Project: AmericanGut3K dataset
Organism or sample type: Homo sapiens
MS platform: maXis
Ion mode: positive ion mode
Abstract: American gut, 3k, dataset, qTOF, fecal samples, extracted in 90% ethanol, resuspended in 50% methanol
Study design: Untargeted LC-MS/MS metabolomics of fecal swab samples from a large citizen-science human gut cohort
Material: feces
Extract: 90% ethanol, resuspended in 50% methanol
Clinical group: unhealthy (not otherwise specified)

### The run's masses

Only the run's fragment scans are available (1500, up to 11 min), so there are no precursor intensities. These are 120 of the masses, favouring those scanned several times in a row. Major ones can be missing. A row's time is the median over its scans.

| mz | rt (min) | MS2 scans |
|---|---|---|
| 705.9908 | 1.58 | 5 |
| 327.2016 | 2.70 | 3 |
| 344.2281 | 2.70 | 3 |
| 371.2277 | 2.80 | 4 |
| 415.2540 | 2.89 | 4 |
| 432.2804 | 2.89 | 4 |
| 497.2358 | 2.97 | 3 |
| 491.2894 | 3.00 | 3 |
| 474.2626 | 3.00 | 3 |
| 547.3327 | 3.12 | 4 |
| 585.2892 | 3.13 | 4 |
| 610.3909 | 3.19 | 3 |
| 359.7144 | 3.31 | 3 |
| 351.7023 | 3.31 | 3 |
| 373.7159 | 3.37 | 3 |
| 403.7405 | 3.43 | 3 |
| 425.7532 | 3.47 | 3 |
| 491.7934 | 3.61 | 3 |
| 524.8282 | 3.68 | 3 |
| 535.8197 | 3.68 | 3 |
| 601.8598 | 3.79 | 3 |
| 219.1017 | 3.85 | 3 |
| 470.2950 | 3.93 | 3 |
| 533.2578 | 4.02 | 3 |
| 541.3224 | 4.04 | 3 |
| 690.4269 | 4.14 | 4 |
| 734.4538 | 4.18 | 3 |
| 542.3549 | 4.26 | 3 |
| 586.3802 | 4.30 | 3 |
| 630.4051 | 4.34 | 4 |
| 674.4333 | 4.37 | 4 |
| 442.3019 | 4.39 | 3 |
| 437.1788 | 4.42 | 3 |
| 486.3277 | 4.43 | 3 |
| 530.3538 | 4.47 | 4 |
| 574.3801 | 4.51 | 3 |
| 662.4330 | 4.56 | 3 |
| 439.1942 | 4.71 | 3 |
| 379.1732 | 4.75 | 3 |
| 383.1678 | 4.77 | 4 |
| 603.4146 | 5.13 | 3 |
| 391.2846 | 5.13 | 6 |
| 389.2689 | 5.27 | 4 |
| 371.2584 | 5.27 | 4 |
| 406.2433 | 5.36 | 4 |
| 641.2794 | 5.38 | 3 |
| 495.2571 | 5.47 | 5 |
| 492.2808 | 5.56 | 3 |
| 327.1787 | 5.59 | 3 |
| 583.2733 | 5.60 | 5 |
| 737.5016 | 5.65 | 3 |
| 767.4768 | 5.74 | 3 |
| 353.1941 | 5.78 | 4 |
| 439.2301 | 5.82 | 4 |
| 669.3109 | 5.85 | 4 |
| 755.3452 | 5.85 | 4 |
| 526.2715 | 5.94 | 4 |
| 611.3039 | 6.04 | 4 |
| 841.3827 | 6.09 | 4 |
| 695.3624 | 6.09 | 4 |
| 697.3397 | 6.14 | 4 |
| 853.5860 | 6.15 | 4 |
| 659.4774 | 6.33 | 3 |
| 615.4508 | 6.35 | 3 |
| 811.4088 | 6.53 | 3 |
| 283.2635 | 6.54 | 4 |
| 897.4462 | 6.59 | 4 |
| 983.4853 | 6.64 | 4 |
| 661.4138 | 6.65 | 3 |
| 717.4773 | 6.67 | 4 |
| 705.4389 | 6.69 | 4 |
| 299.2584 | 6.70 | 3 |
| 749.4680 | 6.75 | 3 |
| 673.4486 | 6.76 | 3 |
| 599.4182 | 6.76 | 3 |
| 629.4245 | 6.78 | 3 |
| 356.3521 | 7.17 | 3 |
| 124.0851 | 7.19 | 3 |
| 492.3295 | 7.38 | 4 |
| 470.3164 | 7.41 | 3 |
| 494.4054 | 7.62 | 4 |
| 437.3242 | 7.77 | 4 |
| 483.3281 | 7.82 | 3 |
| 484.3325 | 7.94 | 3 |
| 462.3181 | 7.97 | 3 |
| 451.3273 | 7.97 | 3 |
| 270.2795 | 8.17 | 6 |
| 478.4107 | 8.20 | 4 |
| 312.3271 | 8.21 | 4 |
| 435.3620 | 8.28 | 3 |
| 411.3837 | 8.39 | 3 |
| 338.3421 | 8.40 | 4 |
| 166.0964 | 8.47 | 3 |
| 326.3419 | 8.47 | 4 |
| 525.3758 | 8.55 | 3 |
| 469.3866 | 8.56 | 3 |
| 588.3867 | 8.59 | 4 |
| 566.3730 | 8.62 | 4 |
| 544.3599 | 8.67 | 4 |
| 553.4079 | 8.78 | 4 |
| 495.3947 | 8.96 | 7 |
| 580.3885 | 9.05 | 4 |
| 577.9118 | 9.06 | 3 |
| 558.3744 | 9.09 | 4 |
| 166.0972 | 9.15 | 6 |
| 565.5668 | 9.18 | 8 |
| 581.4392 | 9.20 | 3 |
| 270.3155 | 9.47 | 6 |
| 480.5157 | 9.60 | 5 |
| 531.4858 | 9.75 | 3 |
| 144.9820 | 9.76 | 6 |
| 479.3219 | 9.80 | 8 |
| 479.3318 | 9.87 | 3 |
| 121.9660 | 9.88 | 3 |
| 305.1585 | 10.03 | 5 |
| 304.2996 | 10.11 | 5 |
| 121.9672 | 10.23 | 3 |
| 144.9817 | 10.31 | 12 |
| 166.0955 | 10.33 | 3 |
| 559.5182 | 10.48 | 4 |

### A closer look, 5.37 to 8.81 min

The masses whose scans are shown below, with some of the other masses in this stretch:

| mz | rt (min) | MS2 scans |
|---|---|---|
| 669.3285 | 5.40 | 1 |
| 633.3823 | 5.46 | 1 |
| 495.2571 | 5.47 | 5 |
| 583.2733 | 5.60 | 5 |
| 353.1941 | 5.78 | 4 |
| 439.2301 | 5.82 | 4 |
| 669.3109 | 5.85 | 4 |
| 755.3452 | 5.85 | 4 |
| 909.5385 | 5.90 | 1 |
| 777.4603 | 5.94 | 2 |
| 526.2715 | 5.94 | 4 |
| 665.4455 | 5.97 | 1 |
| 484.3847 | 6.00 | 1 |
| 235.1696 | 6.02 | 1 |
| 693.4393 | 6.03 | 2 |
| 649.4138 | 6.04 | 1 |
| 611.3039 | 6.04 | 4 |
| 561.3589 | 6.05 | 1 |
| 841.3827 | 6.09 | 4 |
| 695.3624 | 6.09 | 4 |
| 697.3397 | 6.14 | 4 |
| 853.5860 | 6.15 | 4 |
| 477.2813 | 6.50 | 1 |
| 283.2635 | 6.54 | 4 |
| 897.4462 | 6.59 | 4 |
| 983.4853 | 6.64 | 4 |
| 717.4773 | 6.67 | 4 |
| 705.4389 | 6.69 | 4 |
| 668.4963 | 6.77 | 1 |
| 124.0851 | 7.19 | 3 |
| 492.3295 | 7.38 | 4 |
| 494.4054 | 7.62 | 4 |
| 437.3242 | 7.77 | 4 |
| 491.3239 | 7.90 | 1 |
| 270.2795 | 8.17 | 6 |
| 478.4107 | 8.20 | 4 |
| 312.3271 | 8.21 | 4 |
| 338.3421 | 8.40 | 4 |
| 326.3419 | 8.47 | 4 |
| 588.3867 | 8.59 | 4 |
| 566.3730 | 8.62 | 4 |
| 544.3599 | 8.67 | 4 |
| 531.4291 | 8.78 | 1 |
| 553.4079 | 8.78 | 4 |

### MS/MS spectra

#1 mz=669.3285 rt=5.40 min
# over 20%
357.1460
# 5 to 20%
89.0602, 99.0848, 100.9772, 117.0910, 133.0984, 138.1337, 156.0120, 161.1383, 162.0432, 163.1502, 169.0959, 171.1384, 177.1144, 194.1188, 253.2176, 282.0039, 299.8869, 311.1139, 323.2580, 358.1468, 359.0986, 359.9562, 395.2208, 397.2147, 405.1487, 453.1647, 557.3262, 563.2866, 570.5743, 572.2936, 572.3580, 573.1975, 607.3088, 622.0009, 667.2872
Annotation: Fragments with one fitting formula: 171.1384 C10H19O2+, 117.0910 C6H13O2+, 89.0602 C4H9O2+.

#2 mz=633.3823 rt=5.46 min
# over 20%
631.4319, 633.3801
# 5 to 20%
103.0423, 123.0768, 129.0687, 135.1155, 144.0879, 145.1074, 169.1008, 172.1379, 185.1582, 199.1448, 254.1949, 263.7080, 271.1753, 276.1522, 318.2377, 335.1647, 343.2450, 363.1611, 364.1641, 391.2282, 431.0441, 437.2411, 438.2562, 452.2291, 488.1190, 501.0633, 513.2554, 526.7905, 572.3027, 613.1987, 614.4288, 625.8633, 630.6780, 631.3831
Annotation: Fragments with one fitting formula: 169.1008 C13H13+, 145.1074 C5H13N4O+.

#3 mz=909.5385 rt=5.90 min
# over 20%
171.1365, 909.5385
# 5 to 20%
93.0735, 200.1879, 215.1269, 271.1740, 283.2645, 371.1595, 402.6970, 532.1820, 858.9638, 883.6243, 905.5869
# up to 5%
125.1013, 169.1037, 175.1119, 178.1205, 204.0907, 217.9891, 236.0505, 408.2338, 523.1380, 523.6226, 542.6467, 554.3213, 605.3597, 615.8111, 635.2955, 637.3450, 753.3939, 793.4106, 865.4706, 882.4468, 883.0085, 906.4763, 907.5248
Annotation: Unknown.

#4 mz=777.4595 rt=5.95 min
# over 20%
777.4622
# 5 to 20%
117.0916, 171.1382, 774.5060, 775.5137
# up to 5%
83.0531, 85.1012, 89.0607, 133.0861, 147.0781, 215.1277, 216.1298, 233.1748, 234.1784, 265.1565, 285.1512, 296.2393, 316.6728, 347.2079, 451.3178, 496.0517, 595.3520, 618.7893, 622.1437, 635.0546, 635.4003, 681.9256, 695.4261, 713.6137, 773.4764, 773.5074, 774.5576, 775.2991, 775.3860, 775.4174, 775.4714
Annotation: Tentative composition C37H70NaO15+. This ion alone may not settle the call.

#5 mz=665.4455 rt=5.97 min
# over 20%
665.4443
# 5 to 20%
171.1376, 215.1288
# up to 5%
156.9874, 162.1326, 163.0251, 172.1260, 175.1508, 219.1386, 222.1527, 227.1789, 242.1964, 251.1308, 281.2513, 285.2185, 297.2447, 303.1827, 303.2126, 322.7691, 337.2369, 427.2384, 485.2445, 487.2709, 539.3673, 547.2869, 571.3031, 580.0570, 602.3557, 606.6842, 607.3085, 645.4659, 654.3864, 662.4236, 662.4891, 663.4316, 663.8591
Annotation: Tentative composition C32H66NaO12+. This ion alone may not settle the call.

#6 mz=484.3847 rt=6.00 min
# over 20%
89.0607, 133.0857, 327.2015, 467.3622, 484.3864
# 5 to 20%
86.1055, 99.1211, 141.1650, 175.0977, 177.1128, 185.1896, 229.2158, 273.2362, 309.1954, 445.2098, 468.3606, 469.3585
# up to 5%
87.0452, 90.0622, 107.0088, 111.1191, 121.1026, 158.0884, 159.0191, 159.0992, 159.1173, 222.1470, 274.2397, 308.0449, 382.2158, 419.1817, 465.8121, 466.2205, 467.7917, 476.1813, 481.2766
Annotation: Tentative composition C24H54NO8+. A better scan would help confirm this.

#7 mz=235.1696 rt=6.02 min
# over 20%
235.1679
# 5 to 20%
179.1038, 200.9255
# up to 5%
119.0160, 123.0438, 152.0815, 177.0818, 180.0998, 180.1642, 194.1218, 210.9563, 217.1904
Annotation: Composition C15H23O2+; not identified further. A better scan would help confirm this.

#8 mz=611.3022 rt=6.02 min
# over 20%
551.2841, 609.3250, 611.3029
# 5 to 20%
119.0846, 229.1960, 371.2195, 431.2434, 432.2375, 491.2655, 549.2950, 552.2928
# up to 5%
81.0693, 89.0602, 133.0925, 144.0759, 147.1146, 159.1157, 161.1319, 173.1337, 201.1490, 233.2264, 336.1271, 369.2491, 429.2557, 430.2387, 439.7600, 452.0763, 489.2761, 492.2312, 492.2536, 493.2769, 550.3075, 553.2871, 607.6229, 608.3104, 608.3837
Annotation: Tentative composition C29H48NaO12+. A better scan would help confirm this.
Peak formulas, by exact mass: 81.0693 = C6H9+; 89.0602 = C4H9O2+; 119.0846 = C9H11+; 159.1157 = C12H15+; 161.1319 = C12H17+; 201.1490 = C11H21O3+; 229.1960 = C17H25+; 233.2264 = C17H29+; 369.2491 = C17H37O8+; 371.2195 = C21H32NaO4+; 491.2655 = C27H39O8+; 550.3075 = C28H47NaO9+•; 611.3029 = precursor

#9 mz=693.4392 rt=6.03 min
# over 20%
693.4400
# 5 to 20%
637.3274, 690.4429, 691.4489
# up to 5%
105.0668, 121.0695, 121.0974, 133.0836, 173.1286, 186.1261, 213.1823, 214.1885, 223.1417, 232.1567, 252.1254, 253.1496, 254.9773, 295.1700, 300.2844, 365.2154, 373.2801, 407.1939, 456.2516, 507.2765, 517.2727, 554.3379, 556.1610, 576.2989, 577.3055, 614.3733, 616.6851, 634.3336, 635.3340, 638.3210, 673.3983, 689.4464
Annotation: Tentative composition C30H65N2O15+. This ion alone may not settle the call.

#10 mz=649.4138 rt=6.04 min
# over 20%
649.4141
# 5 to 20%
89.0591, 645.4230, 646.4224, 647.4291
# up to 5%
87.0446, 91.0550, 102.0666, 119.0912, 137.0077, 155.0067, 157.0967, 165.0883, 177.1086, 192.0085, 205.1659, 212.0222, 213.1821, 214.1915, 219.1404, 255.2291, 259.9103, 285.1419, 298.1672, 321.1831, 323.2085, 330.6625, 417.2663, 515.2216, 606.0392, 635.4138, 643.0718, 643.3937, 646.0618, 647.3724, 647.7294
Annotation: Composition C31H62NaO12+; not identified further. This ion alone may not settle the call.

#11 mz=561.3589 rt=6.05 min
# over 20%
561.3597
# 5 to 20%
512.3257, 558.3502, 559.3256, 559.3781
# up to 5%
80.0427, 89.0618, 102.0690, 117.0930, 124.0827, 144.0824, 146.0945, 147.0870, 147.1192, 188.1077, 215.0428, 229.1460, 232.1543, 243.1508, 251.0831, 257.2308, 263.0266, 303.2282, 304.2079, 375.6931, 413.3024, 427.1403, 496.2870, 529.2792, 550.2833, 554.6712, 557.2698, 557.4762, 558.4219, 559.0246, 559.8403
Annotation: Tentative composition C27H54NaO10+. This ion alone may not settle the call.

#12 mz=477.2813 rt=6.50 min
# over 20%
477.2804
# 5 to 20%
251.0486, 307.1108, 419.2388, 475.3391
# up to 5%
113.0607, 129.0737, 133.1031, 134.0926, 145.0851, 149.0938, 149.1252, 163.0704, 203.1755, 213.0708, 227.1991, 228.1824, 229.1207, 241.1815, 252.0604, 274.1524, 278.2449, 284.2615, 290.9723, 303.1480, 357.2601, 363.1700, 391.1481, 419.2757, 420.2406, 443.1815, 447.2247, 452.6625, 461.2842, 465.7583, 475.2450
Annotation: Tentative composition C25H42NaO7+.

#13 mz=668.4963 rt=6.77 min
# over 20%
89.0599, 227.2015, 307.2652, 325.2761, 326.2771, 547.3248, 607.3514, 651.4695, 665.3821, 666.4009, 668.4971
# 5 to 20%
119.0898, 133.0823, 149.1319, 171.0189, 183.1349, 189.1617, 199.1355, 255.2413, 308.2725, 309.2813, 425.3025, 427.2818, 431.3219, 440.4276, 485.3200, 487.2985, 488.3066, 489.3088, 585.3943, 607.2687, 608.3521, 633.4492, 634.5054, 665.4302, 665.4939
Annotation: Tentative composition C34H70NO11+. The call may need more than this one scan.

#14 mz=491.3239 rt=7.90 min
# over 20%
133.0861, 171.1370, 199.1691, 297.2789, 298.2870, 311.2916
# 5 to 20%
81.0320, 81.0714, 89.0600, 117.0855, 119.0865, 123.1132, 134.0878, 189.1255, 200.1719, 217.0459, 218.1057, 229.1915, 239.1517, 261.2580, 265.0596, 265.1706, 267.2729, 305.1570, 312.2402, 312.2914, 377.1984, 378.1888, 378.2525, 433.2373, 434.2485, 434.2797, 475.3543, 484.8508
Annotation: Fragments with one fitting formula: 89.0600 C4H9O2+. Commonly read as 89.0600 (polyethylene glycol unit), though other structures fit.

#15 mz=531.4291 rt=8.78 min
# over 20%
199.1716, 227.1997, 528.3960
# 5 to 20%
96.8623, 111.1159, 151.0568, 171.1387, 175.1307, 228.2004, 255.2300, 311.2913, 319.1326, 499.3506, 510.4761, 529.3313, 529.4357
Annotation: Composition C30H59O7+; not identified further. A better scan would help confirm this. Much of the strong signal is not assigned to this ion.

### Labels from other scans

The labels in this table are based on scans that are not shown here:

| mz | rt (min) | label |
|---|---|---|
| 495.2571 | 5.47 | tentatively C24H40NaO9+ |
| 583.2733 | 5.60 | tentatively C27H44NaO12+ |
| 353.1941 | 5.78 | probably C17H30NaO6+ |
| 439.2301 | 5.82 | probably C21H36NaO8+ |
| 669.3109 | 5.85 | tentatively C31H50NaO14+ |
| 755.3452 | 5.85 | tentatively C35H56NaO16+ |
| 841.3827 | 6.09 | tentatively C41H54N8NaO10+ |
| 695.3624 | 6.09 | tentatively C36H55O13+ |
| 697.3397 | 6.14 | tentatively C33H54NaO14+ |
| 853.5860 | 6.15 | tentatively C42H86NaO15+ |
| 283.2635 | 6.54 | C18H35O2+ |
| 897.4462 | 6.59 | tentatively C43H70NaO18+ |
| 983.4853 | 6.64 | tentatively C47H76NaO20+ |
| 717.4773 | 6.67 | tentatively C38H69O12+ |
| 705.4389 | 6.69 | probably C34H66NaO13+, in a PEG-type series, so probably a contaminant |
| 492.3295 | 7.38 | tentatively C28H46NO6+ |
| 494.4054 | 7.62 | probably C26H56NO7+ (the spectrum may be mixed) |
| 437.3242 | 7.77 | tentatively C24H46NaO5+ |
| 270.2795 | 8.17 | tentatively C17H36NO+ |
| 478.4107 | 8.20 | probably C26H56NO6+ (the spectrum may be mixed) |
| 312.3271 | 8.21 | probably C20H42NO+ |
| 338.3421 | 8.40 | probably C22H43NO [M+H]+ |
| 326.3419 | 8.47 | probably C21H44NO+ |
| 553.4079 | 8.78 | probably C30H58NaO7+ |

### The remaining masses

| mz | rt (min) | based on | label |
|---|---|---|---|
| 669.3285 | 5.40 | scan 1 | unlabelled |
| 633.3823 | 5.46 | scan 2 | unlabelled |
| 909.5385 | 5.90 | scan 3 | unlabelled |
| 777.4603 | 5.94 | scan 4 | tentatively C37H70NaO15+ |
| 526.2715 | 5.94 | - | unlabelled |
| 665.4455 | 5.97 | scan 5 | tentatively C32H66NaO12+ |
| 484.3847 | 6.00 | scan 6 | tentatively C24H54NO8+ |
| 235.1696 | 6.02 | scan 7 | probably C15H23O2+ |
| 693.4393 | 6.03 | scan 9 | tentatively C30H65N2O15+ |
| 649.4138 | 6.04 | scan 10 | probably C31H62NaO12+, in a PEG-type series, so probably a contaminant |
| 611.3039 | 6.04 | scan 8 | tentatively C29H48NaO12+ |
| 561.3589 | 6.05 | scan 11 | tentatively C27H54NaO10+, in a PEG-type series, so probably a contaminant |
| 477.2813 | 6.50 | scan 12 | tentatively C25H42NaO7+ |
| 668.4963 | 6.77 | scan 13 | tentatively C34H70NO11+ |
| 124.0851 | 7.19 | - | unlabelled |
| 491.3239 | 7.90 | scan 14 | unlabelled |
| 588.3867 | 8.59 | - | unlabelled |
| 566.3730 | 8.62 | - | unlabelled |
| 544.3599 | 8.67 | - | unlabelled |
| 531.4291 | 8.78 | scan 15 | probably C30H59O7+ (the spectrum may be mixed) |